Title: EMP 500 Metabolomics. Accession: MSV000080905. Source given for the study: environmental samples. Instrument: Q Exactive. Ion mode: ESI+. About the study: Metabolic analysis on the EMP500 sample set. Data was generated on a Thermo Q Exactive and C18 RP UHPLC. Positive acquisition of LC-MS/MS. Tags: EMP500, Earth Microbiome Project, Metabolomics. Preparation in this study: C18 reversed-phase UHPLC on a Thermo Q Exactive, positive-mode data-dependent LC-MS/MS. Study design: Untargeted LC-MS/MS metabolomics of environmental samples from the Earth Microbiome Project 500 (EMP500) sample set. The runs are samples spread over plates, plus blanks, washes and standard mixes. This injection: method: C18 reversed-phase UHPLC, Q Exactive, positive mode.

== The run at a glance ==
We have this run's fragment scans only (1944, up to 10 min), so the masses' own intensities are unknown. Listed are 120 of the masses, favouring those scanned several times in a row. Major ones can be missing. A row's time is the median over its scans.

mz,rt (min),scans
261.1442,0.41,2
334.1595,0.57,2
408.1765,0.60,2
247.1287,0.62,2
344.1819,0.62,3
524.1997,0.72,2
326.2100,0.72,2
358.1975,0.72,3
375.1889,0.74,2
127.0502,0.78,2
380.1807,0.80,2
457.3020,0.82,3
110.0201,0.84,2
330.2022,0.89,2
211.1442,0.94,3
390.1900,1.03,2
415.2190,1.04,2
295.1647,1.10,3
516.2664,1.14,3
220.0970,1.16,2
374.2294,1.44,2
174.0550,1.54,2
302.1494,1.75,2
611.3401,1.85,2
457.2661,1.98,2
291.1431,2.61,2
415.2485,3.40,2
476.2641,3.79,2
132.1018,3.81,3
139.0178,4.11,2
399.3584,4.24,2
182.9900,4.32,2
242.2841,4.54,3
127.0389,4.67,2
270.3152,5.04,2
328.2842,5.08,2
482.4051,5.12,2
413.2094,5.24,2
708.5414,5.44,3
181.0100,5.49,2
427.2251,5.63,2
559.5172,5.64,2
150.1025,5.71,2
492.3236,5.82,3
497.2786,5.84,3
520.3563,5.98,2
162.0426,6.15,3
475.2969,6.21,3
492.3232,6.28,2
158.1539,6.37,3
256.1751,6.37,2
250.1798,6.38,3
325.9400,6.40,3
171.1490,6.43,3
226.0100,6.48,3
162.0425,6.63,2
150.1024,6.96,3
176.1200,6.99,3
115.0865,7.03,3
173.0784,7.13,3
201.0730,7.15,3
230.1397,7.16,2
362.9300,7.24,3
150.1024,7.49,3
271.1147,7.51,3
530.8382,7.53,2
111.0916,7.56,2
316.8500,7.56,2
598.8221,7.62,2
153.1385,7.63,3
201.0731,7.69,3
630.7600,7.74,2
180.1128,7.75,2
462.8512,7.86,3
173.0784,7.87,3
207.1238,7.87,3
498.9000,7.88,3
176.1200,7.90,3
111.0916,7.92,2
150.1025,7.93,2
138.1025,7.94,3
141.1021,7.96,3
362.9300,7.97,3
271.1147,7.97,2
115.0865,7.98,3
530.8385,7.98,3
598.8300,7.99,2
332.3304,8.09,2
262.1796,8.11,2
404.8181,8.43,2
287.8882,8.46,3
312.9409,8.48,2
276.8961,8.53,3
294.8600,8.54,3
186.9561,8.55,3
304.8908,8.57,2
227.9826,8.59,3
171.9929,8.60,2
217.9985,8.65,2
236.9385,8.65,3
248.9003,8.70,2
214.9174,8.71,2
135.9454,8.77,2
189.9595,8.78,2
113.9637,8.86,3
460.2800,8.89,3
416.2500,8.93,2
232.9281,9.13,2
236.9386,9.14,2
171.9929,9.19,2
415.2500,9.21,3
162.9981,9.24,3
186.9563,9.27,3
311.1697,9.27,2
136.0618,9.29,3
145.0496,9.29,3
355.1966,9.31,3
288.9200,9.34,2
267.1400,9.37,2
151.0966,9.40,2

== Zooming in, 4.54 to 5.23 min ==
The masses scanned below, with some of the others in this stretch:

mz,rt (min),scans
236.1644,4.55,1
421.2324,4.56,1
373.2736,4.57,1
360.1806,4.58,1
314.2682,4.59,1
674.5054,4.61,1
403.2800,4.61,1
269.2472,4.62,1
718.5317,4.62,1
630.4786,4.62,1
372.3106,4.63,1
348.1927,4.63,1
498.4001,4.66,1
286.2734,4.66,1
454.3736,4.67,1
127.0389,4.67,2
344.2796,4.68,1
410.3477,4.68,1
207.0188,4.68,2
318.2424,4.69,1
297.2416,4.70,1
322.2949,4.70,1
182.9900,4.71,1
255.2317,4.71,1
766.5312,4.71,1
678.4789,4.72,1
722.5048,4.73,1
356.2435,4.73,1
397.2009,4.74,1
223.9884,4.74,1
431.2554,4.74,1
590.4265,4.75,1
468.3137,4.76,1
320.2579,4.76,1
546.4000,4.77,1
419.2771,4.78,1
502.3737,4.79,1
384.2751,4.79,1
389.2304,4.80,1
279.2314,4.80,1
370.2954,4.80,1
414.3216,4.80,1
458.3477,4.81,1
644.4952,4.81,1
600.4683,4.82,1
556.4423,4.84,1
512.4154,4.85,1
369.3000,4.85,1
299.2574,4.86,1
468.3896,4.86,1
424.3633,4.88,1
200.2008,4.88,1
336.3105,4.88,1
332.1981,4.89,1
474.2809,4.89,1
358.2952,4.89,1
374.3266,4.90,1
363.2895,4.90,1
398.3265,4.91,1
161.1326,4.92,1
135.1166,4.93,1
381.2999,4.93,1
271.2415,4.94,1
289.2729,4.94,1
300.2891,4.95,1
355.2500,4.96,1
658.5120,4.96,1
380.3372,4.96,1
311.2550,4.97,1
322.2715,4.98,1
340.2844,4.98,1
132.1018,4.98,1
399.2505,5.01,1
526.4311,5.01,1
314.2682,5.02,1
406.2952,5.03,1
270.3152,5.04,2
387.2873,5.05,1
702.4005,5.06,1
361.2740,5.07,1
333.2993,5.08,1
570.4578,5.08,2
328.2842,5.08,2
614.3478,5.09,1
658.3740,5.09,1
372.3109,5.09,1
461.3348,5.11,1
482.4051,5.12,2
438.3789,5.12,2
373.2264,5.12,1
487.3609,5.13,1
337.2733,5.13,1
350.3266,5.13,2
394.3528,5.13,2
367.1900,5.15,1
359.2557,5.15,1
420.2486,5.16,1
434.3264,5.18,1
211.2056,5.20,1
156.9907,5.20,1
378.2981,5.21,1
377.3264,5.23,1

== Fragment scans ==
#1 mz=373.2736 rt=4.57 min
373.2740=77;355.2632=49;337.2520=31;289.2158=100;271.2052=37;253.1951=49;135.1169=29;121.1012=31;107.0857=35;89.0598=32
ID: Composition C24H37O3+; not identified further. Likely class: Steroids and steroid derivatives.
Peak formulas, by exact mass:
- 107.0857 C8H11+
- 121.1012 C9H13+
- 135.1169 C10H15+
- 253.1951 C19H25+
- 271.2052 C19H27O+
- 289.2158 C19H29O2+
- 337.2520 C24H33O+
- 355.2632 C24H35O2+
- 373.2740 precursor

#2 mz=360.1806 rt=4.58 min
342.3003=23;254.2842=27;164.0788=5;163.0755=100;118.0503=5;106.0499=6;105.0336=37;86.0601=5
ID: Tentatively Di(propylene glycol) dibenzoate, CC(COCC(C)OC(=O)c1ccccc1)OC(=O)c1ccccc1 or a related isomer (C20H22O5, [M+NH4]+). Likely class: Benzene and substituted derivatives.
Ranked candidates for C20H22O5 [M+NH4]+:
- Di(propylene glycol) dibenzoate, CC(COCC(C)OC(=O)c1ccccc1)OC(=O)c1ccccc1 (48%)
- 2-(2-benzoyloxypropoxy)propyl benzoate, CC(COC(=O)c1ccccc1)OCC(C)OC(=O)c1ccccc1 (20%)
- 2-(1-benzoyloxypropan-2-yloxy)propyl benzoate, CC(COC(=O)c1ccccc1)OC(C)COC(=O)c1ccccc1 (11%)
- 3-(3-benzoyloxypropoxy)propyl benzoate, O=C(OCCCOCCCOC(=O)c1ccccc1)c1ccccc1 (5%)
- something else (16%)
Peak formulas, by exact mass:
- 105.0336 C7H5O+
- 163.0755 C10H11O2+

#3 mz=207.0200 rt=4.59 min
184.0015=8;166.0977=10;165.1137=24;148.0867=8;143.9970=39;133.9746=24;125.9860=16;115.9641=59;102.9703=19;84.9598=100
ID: Probably not a sample metabolite as such: calcium adduct ion, CaC8H9NO3+.

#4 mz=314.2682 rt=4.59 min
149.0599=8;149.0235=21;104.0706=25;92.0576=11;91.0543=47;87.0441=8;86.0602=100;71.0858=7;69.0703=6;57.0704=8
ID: Likely formula C18H35NO3 ([M+H]+, ion C18H36NO3+).
Peak formulas, by exact mass:
- 57.0704 C4H9+
- 69.0703 C5H9+
- 71.0858 C5H11+
- 86.0602 C4H8NO+
- 87.0441 C4H7O2+
- 91.0543 C7H7+
- 104.0706 C4H10NO2+

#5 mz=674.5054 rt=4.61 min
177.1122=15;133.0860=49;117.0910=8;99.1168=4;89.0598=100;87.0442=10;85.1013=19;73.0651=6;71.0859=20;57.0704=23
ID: Tentatively CCCCCCCCCCCOCCOCCOCCOCCOCCOCCOCCOCCOCCOCCOCCO or a related isomer (C33H68O12, [M+NH4]+). Likely class: Organooxygen compounds.
Peak formulas, by exact mass:
- 57.0704 C4H9+
- 71.0859 C5H11+
- 73.0651 C4H9O+
- 85.1013 C6H13+
- 87.0442 C4H7O2+
- 89.0598 C4H9O2+
- 117.0910 C6H13O2+
- 133.0860 C6H13O3+
- 177.1122 C8H17O4+

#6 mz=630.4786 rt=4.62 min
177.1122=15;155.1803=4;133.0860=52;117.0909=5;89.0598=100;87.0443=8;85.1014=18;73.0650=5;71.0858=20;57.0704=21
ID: Tentatively CCCCCCCCCCCOCCOCCOCCOCCOCCOCCOCCOCCOCCOCCO or a related isomer (C31H64O11, [M+NH4]+). Likely class: Organooxygen compounds.
Peak formulas, by exact mass:
- 57.0704 C4H9+
- 71.0858 C5H11+
- 73.0650 C4H9O+
- 85.1014 C6H13+
- 87.0443 C4H7O2+
- 89.0598 C4H9O2+
- 117.0909 C6H13O2+
- 133.0860 C6H13O3+
- 155.1803 C11H23+
- 177.1122 C8H17O4+

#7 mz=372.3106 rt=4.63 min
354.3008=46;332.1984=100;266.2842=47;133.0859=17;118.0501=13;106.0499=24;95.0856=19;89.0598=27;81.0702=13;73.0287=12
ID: Composition C21H42NO4+; not identified further.
Peak formulas, by exact mass:
- 73.0287 C3H5O2+
- 81.0702 C6H9+
- 95.0856 C7H11+
- 106.0499 C3H8NO3+
- 118.0501 C4H8NO3+
- 266.2842 C18H36N+
- 354.3008 C21H40NO3+

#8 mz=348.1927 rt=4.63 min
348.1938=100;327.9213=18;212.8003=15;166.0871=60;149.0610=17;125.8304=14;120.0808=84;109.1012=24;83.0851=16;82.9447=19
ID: Tentative composition C18H26N3O4+.
Peak formulas, by exact mass:
- 83.0851 C6H11+
- 109.1012 C8H13+
- 120.0808 C8H10N+
- 166.0871 C9H12NO2+
- 348.1938 precursor

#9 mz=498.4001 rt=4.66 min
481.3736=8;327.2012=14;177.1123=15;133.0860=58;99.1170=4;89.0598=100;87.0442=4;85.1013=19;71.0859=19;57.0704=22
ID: Tentatively CCCCCCCCCCCOCCOCCOCCOCCOCCOCCOCCO or a related isomer (C25H52O8, [M+NH4]+). Likely class: Organooxygen compounds.
Peak formulas, by exact mass:
- 57.0704 C4H9+
- 71.0859 C5H11+
- 85.1013 C6H13+
- 87.0442 C4H7O2+
- 89.0598 C4H9O2+
- 133.0860 C6H13O3+
- 177.1123 C8H17O4+
- 327.2012 C14H31O8+
- 481.3736 C25H53O8+

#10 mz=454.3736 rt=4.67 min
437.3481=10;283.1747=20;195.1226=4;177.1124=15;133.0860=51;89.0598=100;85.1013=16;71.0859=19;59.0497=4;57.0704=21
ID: Tentatively CCCCCCCCCCCOCCOCCOCCOCCOCCOCCO or a related isomer (C23H48O7, [M+NH4]+). Likely class: Organooxygen compounds.
Peak formulas, by exact mass:
- 57.0704 C4H9+
- 59.0497 C3H7O+
- 71.0859 C5H11+
- 85.1013 C6H13+
- 89.0598 C4H9O2+
- 133.0860 C6H13O3+
- 177.1124 C8H17O4+
- 195.1226 C8H19O5+
- 283.1747 C12H27O7+
- 437.3481 C23H49O7+

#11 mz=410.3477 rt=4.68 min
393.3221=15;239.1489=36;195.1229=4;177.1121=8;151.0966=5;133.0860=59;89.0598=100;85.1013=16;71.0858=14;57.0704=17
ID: Tentatively 2-[2-[2-[2-(2-undecoxyethoxy)ethoxy]ethoxy]ethoxy]ethanol, CCCCCCCCCCCOCCOCCOCCOCCOCCO or a related isomer (C21H44O6, [M+NH4]+). Likely class: Organooxygen compounds.
Peak formulas, by exact mass:
- 57.0704 C4H9+
- 71.0858 C5H11+
- 85.1013 C6H13+
- 151.0966 C6H15O4+
- 239.1489 C10H23O6+
- 393.3221 C21H45O6+

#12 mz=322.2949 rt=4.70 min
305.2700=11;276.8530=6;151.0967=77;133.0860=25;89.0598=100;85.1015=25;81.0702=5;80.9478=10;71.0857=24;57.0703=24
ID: Likely 2-[2-(2-undecoxyethoxy)ethoxy]ethanol, CCCCCCCCCCCOCCOCCOCCO or a close isomer (C17H36O4, [M+NH4]+). Likely class: Organooxygen compounds.
Peak formulas, by exact mass:
- 57.0703 C4H9+
- 71.0857 C5H11+
- 81.0702 C6H9+
- 85.1015 C6H13+
- 151.0967 C6H15O4+
- 305.2700 C17H37O4+

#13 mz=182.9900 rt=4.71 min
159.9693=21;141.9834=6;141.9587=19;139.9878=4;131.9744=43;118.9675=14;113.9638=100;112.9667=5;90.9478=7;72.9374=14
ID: Likely inorganic or metal-containing ion.

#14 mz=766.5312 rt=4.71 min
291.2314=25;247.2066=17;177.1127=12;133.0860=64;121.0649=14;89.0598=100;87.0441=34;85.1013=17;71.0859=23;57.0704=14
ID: Tentatively CCCCCCCCCc1ccc(OCCOCCOCCOCCOCCOCCOCCOCCOCCOCCOCCOCCO)cc1 or a related isomer (C39H72O13, [M+NH4]+). Likely class: Phenol ethers.
Ranked candidates for C39H72O13 [M+NH4]+:
- CCCCCCCCCc1ccc(OCCOCCOCCOCCOCCOCCOCCOCCOCCOCCOCCOCCO)cc1 (34%)
- CCCCCCC(C)(C)c1ccc(OCCOCCOCCOCCOCCOCCOCCOCCOCCOCCOCCOCCO)cc1 (10%)
- CCC(C)CCC(CC)c1ccc(OCCOCCOCCOCCOCCOCCOCCOCCOCCOCCOCCOCCO)cc1 (6%)
- CCCCC(CCCC)c1ccc(OCCOCCOCCOCCOCCOCCOCCOCCOCCOCCOCCOCCO)cc1 (3%)
- something else (47%)
Peak formulas, by exact mass:
- 57.0704 C4H9+
- 71.0859 C5H11+
- 85.1013 C6H13+
- 87.0441 C4H7O2+
- 89.0598 C4H9O2+
- 121.0649 C8H9O+
- 133.0860 C6H13O3+
- 177.1127 C8H17O4+
- 247.2066 C17H27O+
- 291.2314 C19H31O2+

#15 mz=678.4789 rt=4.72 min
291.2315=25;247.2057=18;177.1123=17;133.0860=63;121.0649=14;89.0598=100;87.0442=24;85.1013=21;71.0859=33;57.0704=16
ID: Tentatively CCCCCCCCCc1ccc(OCCOCCOCCOCCOCCOCCOCCOCCOCCOCCO)cc1 or a related isomer (C35H64O11, [M+NH4]+).
Ranked candidates for C35H64O11 [M+NH4]+:
- CCCCCCCCCc1ccc(OCCOCCOCCOCCOCCOCCOCCOCCOCCOCCO)cc1 (18%)
- CCCCCCC(C)(C)c1ccc(OCCOCCOCCOCCOCCOCCOCCOCCOCCOCCO)cc1 (14%)
- CC(C)CC(C)CC(C)c1ccc(OCCOCCOCCOCCOCCOCCOCCOCCOCCOCCO)cc1 (6%)
- something else (62%)
Peak formulas, by exact mass:
- 57.0704 C4H9+
- 71.0859 C5H11+
- 85.1013 C6H13+
- 87.0442 C4H7O2+
- 89.0598 C4H9O2+
- 121.0649 C8H9O+
- 133.0860 C6H13O3+
- 177.1123 C8H17O4+
- 247.2057 C17H27O+
- 291.2315 C19H31O2+

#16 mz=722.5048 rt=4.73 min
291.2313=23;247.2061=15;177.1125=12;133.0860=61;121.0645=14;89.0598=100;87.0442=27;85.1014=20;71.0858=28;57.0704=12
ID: Tentatively CCCCCCCCCc1ccc(OCCOCCOCCOCCOCCOCCOCCOCCOCCOCCOCCO)cc1 or a related isomer (C37H68O12, [M+NH4]+). Likely class: Phenol ethers.
Ranked candidates for C37H68O12 [M+NH4]+:
- CCCCCCCCCc1ccc(OCCOCCOCCOCCOCCOCCOCCOCCOCCOCCOCCO)cc1 (37%)
- CCCCCCC(C)(C)c1ccc(OCCOCCOCCOCCOCCOCCOCCOCCOCCOCCOCCO)cc1 (11%)
- CCC(C)CCC(CC)c1ccc(OCCOCCOCCOCCOCCOCCOCCOCCOCCOCCOCCO)cc1 (6%)
- something else (46%)
Peak formulas, by exact mass:
- 57.0704 C4H9+
- 71.0858 C5H11+
- 85.1014 C6H13+
- 87.0442 C4H7O2+
- 89.0598 C4H9O2+
- 121.0645 C8H9O+
- 133.0860 C6H13O3+
- 177.1125 C8H17O4+
- 247.2061 C17H27O+
- 291.2313 C19H31O2+

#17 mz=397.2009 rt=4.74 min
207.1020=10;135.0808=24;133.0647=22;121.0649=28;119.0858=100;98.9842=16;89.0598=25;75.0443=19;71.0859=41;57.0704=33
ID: Tentative composition C24H29O5+.
Peak formulas, by exact mass:
- 57.0704 C4H9+
- 71.0859 C5H11+
- 75.0443 C3H7O2+
- 119.0858 C9H11+
- 121.0649 C8H9O+
- 133.0647 C9H9O+
- 135.0808 C9H11O+
- 207.1020 C12H15O3+

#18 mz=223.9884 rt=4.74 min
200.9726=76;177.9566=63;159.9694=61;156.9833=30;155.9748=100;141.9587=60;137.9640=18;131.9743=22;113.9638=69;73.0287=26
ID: Likely inorganic or metal-containing ion.

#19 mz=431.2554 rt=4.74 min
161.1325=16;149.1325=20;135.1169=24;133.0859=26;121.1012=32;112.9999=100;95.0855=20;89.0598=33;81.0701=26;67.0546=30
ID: Tentative composition C24H40KO4+.
Peak formulas, by exact mass:
- 67.0546 C5H7+
- 81.0701 C6H9+
- 95.0855 C7H11+
- 112.9999 C3H6KO2+
- 121.1012 C9H13+
- 135.1169 C10H15+
- 149.1325 C11H17+
- 161.1325 C12H17+

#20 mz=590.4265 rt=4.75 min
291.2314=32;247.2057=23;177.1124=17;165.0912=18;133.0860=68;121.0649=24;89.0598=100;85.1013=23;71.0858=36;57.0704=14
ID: Tentatively CCCCCCCCCc1ccc(OCCOCCOCCOCCOCCOCCOCCOCCO)cc1 or a related isomer (C31H56O9, [M+NH4]+). Likely class: Phenol ethers.
Ranked candidates for C31H56O9 [M+NH4]+:
- CCCCCCCCCc1ccc(OCCOCCOCCOCCOCCOCCOCCOCCO)cc1 (30%)
- CCCCCCC(C)(C)c1ccc(OCCOCCOCCOCCOCCOCCOCCOCCO)cc1 (20%)
- something else (50%)
Peak formulas, by exact mass:
- 57.0704 C4H9+
- 71.0858 C5H11+
- 85.1013 C6H13+
- 121.0649 C8H9O+
- 165.0912 C10H13O2+
- 247.2057 C17H27O+
- 291.2314 C19H31O2+

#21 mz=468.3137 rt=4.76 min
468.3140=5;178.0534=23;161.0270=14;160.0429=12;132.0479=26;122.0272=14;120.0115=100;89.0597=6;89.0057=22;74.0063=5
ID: Tentative composition C26H46NO4S+.
Peak formulas, by exact mass:
- 74.0063 C2H4NS+
- 89.0057 C3H5OS+
- 120.0115 C3H6NO2S+
- 122.0272 C3H8NO2S+
- 132.0479 C5H10NOS+
- 160.0429 C6H10NO2S+
- 161.0270 C6H9O3S+
- 178.0534 C6H12NO3S+
- 468.3140 precursor

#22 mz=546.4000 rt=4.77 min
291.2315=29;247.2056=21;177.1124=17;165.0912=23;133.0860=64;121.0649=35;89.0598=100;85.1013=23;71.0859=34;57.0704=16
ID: Tentatively CCCCCCCCCc1ccc(OCCOCCOCCOCCOCCOCCOCCO)cc1 or a related isomer (C29H52O8, [M+NH4]+). Likely class: Benzene and substituted derivatives.
Ranked candidates for C29H52O8 [M+NH4]+:
- CCCCCCCCCc1ccc(OCCOCCOCCOCCOCCOCCOCCO)cc1 (22%)
- CCCCCCC(C)(C)c1ccc(OCCOCCOCCOCCOCCOCCOCCO)cc1 (18%)
- something else (60%)
Peak formulas, by exact mass:
- 57.0704 C4H9+
- 71.0859 C5H11+
- 85.1013 C6H13+
- 121.0649 C8H9O+
- 165.0912 C10H13O2+
- 247.2056 C17H27O+
- 291.2315 C19H31O2+

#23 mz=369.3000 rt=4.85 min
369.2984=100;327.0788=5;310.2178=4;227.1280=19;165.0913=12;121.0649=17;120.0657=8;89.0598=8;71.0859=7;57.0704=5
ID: Tentative composition C22H41O4+. A better scan would help confirm this.
Peak formulas, by exact mass:
- 57.0704 C4H9+
- 71.0859 C5H11+
- 121.0649 C8H9O+
- 165.0913 C10H13O2+
- 227.1280 C12H19O4+
- 369.2984 precursor

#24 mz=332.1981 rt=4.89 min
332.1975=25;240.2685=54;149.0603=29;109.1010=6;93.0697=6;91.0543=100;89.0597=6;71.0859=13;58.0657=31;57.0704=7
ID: Fragments with one fitting formula: 109.1010 C8H13+, 93.0697 C7H9+, 91.0543 C7H7+, 89.0597 C4H9O2+, 71.0859 C5H11+, 58.0657 C3H8N+, 57.0704 C4H9+. Commonly read as 91.0543 (benzyl or tropylium), though other structures fit.

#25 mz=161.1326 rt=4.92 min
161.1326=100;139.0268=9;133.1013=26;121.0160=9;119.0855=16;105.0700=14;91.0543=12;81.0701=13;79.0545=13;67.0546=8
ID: Composition C12H17+; not identified further.
Peak formulas, by exact mass:
- 67.0546 C5H7+
- 79.0545 C6H7+
- 81.0701 C6H9+
- 91.0543 C7H7+
- 105.0700 C8H9+
- 119.0855 C9H11+
- 133.1013 C10H13+
- 161.1326 precursor

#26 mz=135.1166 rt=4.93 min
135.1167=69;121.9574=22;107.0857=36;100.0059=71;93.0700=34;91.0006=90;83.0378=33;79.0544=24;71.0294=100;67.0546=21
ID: Composition C10H15+; not identified further. Some main peaks are unassigned, so the spectrum may be mixed.

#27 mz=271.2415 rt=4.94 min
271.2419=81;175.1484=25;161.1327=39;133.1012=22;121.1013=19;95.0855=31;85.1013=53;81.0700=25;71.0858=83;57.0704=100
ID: Tentative composition C20H31+.
Peak formulas, by exact mass:
- 57.0704 C4H9+
- 71.0858 C5H11+
- 81.0700 C6H9+
- 85.1013 C6H13+
- 95.0855 C7H11+
- 121.1013 C9H13+
- 133.1012 C10H13+
- 161.1327 C12H17+
- 175.1484 C13H19+
- 271.2419 precursor

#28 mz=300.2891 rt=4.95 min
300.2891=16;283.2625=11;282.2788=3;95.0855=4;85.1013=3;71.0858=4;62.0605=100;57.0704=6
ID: [M+H]+ of Palmitoylethanolamide (C18H37NO2); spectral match. CCCCCCCCCCCCCCCC(=O)NCCO Branching and double-bond position are not determined by this spectrum. Compound class: Organic acids and derivatives > Carboximidic acids and derivatives.
Peak formulas, by exact mass:
- 57.0704 C4H9+
- 62.0605 C2H8NO+
- 71.0858 C5H11+
- 85.1013 C6H13+
- 95.0855 C7H11+
- 282.2788 C18H36NO+
- 283.2625 C18H35O2+
- 300.2891 precursor

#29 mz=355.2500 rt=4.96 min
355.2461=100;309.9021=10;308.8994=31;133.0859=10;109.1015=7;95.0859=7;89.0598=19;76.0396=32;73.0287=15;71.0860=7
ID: Fragments with one fitting formula: 133.0859 C6H13O3+, 109.1015 C8H13+, 95.0859 C7H11+, 89.0598 C4H9O2+, 76.0396 C2H6NO2+, 73.0287 C3H5O2+, 71.0860 C5H11+. Commonly read as 133.0859 (polyethylene glycol unit), 89.0598 (polyethylene glycol unit), though other structures fit.

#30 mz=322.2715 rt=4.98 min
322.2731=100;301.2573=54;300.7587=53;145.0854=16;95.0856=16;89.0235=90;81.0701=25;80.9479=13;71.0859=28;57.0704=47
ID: Comes out with scan 28, and together they fit one molecule, C18H37NO2, as [M+H]+ there and [M+Na]+ here. Tentatively Palmitoylethanolamide, CCCCCCCCCCCCCCCC(=O)NCCO or a related isomer (C18H37NO2, [M+Na]+). Likely class: Organonitrogen compounds. This ion alone may not settle the call.
Peak formulas, by exact mass:
- 57.0704 C4H9+
- 71.0859 C5H11+
- 81.0701 C6H9+
- 95.0856 C7H11+
- 322.2731 precursor

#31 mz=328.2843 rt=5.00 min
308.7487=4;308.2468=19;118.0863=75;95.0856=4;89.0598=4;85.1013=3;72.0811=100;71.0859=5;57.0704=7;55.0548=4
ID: Likely formula C19H37NO3 ([M+H]+, ion C19H38NO3+). Likely class: Carboxylic acids and derivatives.
Peak formulas, by exact mass:
- 55.0548 C4H7+
- 57.0704 C4H9+
- 71.0859 C5H11+
- 72.0811 C4H10N+
- 118.0863 C5H12NO2+

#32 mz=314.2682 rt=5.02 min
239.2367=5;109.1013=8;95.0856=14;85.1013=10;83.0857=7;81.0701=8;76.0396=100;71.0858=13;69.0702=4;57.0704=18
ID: Level 2: N-palmitoylglycine | C18H35NO3 | [M+H]+ | C(CCCCCCCCCC)CCCCC(=O)NCC(=O)O Branching and double-bond position are not determined by this spectrum. Belongs to Organic acids and derivatives / Carboxylic acids and derivatives.
Peak formulas, by exact mass:
- 57.0704 C4H9+
- 69.0702 C5H9+
- 71.0858 C5H11+
- 76.0396 C2H6NO2+
- 81.0701 C6H9+
- 83.0857 C6H11+
- 85.1013 C6H13+
- 95.0856 C7H11+
- 109.1013 C8H13+

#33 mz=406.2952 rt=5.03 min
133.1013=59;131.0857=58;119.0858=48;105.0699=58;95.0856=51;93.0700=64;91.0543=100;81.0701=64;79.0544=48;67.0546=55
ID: Composition C24H40NO4+; not identified further.
Peak formulas, by exact mass:
- 67.0546 C5H7+
- 79.0544 C6H7+
- 81.0701 C6H9+
- 91.0543 C7H7+
- 93.0700 C7H9+
- 95.0856 C7H11+
- 105.0699 C8H9+
- 119.0858 C9H11+
- 131.0857 C10H11+
- 133.1013 C10H13+

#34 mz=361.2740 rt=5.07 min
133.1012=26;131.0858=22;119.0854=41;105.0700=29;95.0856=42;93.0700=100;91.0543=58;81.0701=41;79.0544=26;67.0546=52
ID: Composition C23H37O3+; not identified further.
Peak formulas, by exact mass:
- 67.0546 C5H7+
- 79.0544 C6H7+
- 81.0701 C6H9+
- 91.0543 C7H7+
- 93.0700 C7H9+
- 95.0856 C7H11+
- 105.0700 C8H9+
- 119.0854 C9H11+
- 131.0858 C10H11+
- 133.1012 C10H13+

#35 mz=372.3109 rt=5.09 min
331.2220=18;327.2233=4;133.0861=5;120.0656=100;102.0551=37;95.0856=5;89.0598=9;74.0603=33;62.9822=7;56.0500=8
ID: Composition C21H42NO4+; not identified further. Likely class: Carboxylic acids and derivatives.
Peak formulas, by exact mass:
- 56.0500 C3H6N+
- 74.0603 C3H8NO+
- 95.0856 C7H11+
- 102.0551 C4H8NO2+
- 120.0656 C4H10NO3+

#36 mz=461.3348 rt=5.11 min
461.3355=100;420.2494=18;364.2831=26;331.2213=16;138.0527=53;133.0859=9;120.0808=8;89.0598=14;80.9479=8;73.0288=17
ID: Tentative composition C25H46N2NaO4+. Likely class: Carboxylic acids and derivatives.
Peak formulas, by exact mass:
- 73.0288 C3H5O2+
- 120.0808 C8H10N+
- 138.0527 C5H9NNaO2+
- 461.3355 precursor

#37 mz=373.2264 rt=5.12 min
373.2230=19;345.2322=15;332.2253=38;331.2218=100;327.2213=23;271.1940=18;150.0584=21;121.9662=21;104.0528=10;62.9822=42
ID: Tentative composition C15H34NO9+. What was isolated is the M+1 isotope of that ion.

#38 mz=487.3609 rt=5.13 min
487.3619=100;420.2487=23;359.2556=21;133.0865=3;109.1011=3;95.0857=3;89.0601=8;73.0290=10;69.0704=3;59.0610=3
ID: Tentative composition C25H52NaO7+. This ion alone may not settle the call.

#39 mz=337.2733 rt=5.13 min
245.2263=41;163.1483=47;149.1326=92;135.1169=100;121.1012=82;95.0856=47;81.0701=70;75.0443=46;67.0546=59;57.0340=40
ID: Composition C21H37O3+; not identified further.
Peak formulas, by exact mass:
- 57.0340 C3H5O+
- 67.0546 C5H7+
- 75.0443 C3H7O2+
- 81.0701 C6H9+
- 95.0856 C7H11+
- 121.1012 C9H13+
- 135.1169 C10H15+
- 149.1326 C11H17+
- 163.1483 C12H19+
- 245.2263 C18H29+

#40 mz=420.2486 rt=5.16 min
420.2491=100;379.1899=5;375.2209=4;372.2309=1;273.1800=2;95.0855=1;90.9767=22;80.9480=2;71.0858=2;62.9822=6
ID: Tentative composition C25H35NNaO3+. This ion alone may not settle the call.

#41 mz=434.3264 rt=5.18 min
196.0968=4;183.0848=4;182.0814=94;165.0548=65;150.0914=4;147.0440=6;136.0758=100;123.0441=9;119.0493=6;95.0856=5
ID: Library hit: C(CC)CCCCCCCCCCCCCC(=O)NC(Cc1ccc(O)cc1)C(=O)O; C26H43NO4; [M+H]+. The spectrum does not place double bonds or branches.
Peak formulas, by exact mass:
- 95.0856 C7H11+
- 119.0493 C8H7O+
- 123.0441 C7H7O2+
- 136.0758 C8H10NO+
- 147.0440 C9H7O2+
- 165.0548 C9H9O3+
- 182.0814 C9H12NO3+

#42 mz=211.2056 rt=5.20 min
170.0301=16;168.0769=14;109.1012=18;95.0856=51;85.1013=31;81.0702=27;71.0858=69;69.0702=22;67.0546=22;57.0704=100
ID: Tentatively Myristic acid, CCCCCCCCCCCCCC(=O)O or a related isomer (C14H28O2, [M+H-H2O]+). Likely class: Fatty Acyls.
Peak formulas, by exact mass:
- 57.0704 C4H9+
- 67.0546 C5H7+
- 69.0702 C5H9+
- 71.0858 C5H11+
- 81.0702 C6H9+
- 85.1013 C6H13+
- 95.0856 C7H11+
- 109.1012 C8H13+

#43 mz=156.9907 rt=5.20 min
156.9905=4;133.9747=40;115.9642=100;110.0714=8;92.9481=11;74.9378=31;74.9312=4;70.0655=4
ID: Likely inorganic or metal-containing ion.

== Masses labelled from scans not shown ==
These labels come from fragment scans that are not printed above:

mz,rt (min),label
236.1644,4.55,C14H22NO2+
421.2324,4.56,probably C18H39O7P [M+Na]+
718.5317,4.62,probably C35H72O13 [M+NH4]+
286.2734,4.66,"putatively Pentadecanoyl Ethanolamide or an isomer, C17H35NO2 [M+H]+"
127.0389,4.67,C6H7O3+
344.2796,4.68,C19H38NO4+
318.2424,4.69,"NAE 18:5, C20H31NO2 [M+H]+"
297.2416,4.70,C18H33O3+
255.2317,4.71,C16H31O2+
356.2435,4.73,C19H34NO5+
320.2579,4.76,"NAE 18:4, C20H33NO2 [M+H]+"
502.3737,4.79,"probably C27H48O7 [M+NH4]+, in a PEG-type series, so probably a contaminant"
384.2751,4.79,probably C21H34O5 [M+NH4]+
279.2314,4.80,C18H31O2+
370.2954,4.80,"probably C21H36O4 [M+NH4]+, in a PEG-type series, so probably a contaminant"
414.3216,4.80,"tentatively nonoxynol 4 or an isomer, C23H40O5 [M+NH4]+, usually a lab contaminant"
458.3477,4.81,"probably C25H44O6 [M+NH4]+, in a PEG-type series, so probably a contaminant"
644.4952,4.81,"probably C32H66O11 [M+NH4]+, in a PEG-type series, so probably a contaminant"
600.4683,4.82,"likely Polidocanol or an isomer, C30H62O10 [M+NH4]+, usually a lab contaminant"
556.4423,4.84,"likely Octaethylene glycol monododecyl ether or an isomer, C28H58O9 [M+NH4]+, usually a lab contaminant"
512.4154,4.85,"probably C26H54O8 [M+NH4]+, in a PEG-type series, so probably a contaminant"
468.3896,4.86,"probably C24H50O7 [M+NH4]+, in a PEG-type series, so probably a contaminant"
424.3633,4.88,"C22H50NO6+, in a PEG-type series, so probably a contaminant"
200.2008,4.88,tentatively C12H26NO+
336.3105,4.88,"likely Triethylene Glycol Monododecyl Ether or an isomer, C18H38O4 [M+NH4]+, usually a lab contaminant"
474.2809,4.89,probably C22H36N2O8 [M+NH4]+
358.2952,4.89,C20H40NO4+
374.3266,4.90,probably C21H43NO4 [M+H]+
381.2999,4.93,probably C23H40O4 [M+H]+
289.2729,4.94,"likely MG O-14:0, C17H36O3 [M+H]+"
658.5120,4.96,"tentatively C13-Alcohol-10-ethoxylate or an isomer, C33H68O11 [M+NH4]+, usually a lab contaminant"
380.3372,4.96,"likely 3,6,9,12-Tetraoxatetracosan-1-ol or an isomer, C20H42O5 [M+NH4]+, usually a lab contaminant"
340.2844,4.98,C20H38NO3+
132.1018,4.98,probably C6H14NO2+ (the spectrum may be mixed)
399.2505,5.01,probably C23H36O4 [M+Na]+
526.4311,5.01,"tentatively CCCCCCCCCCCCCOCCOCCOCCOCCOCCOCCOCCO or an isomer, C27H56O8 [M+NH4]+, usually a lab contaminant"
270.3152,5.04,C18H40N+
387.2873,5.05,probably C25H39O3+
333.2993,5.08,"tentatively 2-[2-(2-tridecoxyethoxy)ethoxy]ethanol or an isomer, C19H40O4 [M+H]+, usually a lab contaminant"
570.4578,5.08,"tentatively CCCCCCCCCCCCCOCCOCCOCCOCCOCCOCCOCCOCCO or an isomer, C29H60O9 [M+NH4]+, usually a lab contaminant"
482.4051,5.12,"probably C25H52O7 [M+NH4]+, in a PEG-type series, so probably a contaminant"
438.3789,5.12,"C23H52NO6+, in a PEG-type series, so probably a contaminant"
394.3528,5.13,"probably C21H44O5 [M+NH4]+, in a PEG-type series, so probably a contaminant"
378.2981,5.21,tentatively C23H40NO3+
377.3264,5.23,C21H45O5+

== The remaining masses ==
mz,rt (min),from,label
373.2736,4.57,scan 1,C24H37O3+
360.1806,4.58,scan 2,"tentatively Di(propylene glycol) dibenzoate or an isomer, C20H22O5 [M+NH4]+, usually a lab contaminant"
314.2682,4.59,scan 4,probably C18H35NO3 [M+H]+
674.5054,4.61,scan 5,"tentatively CCCCCCCCCCCOCCOCCOCCOCCOCCOCCOCCOCCOCCOCCOCCO or an isomer, C33H68O12 [M+NH4]+, usually a lab contaminant"
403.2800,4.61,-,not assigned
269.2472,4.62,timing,probably [M+H-NH3]+ of the molecule that gives 286.2734 (putatively Pentadecanoyl Ethanolamide or an isomer)
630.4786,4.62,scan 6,"tentatively CCCCCCCCCCCOCCOCCOCCOCCOCCOCCOCCOCCOCCOCCO or an isomer, C31H64O11 [M+NH4]+, usually a lab contaminant"
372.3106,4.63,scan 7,C21H42NO4+
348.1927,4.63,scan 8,tentatively C18H26N3O4+
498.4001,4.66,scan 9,"tentatively CCCCCCCCCCCOCCOCCOCCOCCOCCOCCOCCO or an isomer, C25H52O8 [M+NH4]+, usually a lab contaminant"
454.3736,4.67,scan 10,"tentatively CCCCCCCCCCCOCCOCCOCCOCCOCCOCCO or an isomer, C23H48O7 [M+NH4]+, usually a lab contaminant"
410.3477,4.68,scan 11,"tentatively 2-[2-[2-[2-(2-undecoxyethoxy)ethoxy]ethoxy]ethoxy]ethanol or an isomer, C21H44O6 [M+NH4]+, usually a lab contaminant"
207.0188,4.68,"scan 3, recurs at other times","probably a calcium adduct ion (perhaps background, or a peak's tail)"
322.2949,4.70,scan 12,"likely 2-[2-(2-undecoxyethoxy)ethoxy]ethanol or an isomer, C17H36O4 [M+NH4]+, usually a lab contaminant"
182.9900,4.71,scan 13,probably an inorganic or metal-containing ion
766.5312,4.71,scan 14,"tentatively CCCCCCCCCc1ccc(OCCOCCOCCOCCOCCOCCOCCOCCOCCOCCOCCOCCO)cc1 or an isomer, C39H72O13 [M+NH4]+, usually a lab contaminant"
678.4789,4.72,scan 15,"tentatively CCCCCCCCCc1ccc(OCCOCCOCCOCCOCCOCCOCCOCCOCCOCCO)cc1 or an isomer, C35H64O11 [M+NH4]+, usually a lab contaminant"
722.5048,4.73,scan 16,"tentatively CCCCCCCCCc1ccc(OCCOCCOCCOCCOCCOCCOCCOCCOCCOCCOCCO)cc1 or an isomer, C37H68O12 [M+NH4]+, usually a lab contaminant"
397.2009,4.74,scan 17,tentatively C24H29O5+
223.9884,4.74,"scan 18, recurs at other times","probably an inorganic or metal-containing ion (perhaps background, or a peak's tail)"
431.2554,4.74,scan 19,tentatively C24H40KO4+
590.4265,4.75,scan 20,"tentatively CCCCCCCCCc1ccc(OCCOCCOCCOCCOCCOCCOCCOCCO)cc1 or an isomer, C31H56O9 [M+NH4]+, usually a lab contaminant"
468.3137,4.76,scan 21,tentatively C26H46NO4S+
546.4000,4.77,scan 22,"tentatively CCCCCCCCCc1ccc(OCCOCCOCCOCCOCCOCCOCCO)cc1 or an isomer, C29H52O8 [M+NH4]+, usually a lab contaminant"
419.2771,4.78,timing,"probably [M+Na]+ of the molecule that gives 414.3216 (tentatively nonoxynol 4 or an isomer), usually a lab contaminant"
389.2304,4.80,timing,probably [M+Na]+ of the molecule that gives 384.2751 (C21H34O5)
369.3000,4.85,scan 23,tentatively C22H41O4+
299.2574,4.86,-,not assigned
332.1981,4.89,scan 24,not assigned
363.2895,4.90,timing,probably [M+H-H2O]+ of the molecule that gives 381.2999 (C23H40O4)
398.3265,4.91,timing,probably [M+NH4]+ of the molecule that gives 381.2999 (C23H40O4)
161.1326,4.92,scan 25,C12H17+
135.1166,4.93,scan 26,probably C10H15+ (the spectrum may be mixed)
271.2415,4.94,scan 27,tentatively C20H31+
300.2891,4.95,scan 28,"putatively Palmitoylethanolamide or an isomer, C18H37NO2 [M+H]+"
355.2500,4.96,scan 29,not assigned
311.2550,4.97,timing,probably [M+Na]+ of the molecule that gives 289.2729 (likely MG O-14:0)
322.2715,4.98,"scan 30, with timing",probably [M+Na]+ of the molecule that gives 300.2891 (putatively Palmitoylethanolamide or an isomer)
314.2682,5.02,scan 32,"putatively N-palmitoylglycine or an isomer, C18H35NO3 [M+H]+"
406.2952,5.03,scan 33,C24H40NO4+
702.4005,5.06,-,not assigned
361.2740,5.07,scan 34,C23H37O3+
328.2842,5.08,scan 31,probably C19H37NO3 [M+H]+
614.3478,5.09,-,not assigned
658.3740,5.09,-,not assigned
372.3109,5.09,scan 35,C21H42NO4+
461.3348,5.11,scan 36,tentatively C25H46N2NaO4+
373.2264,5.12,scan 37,perhaps an isotope peak of C15H34NO9+
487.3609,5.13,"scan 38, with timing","probably [M+Na]+ of the molecule that gives 482.4051 (C25H52O7), in a PEG-type series, so probably a contaminant"
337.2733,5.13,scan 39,C21H37O3+
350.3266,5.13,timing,"probably [M+NH4]+ of the molecule that gives 333.2993 (tentatively 2-[2-(2-tridecoxyethoxy)ethoxy]ethanol or an isomer), usually a lab contaminant"
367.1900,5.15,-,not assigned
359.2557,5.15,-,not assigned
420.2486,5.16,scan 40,tentatively C25H35NNaO3+
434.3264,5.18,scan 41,"putatively CCCCCCCCCCCCCCCCC(=O)NC(Cc1ccc(O)cc1)C(=O)O or an isomer, C26H43NO4 [M+H]+"
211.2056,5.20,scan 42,"tentatively Myristic acid or an isomer, C14H28O2 [M+H-H2O]+"
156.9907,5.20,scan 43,probably an inorganic or metal-containing ion

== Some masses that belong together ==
- At 4.66 min, 2 masses probably come from one molecule, putatively Pentadecanoyl Ethanolamide or an isomer (C17H35NO2): 286.2734 [M+H]+ and 269.2472 [M+H-NH3]+.
- At 4.79 min, 2 masses probably come from one molecule, C21H34O5: 384.2751 [M+NH4]+ and 389.2304 [M+Na]+.
- At 4.80 min, 2 masses probably come from one molecule, tentatively nonoxynol 4 or an isomer (C23H40O5), usually a lab contaminant: 414.3216 [M+NH4]+ and 419.2771 [M+Na]+.
- At 4.93 min, 3 masses probably come from one molecule, C23H40O4: 381.2999 [M+H]+, 398.3265 [M+NH4]+ and 363.2895 [M+H-H2O]+.
- At 4.94 min, 2 masses probably come from one molecule, likely MG O-14:0 (C17H36O3): 289.2729 [M+H]+ and 311.2550 [M+Na]+.
- At 4.95 min, 2 masses probably come from one molecule, putatively Palmitoylethanolamide or an isomer (C18H37NO2): 300.2891 [M+H]+ and 322.2715 [M+Na]+.
- At 5.08 min, 2 masses probably come from one molecule, tentatively 2-[2-(2-tridecoxyethoxy)ethoxy]ethanol or an isomer (C19H40O4), usually a lab contaminant: 333.2993 [M+H]+ and 350.3266 [M+NH4]+.
- At 5.12 min, 2 masses probably come from one molecule, C25H52O7, in a PEG-type series, so probably a contaminant: 482.4051 [M+NH4]+ and 487.3609 [M+Na]+.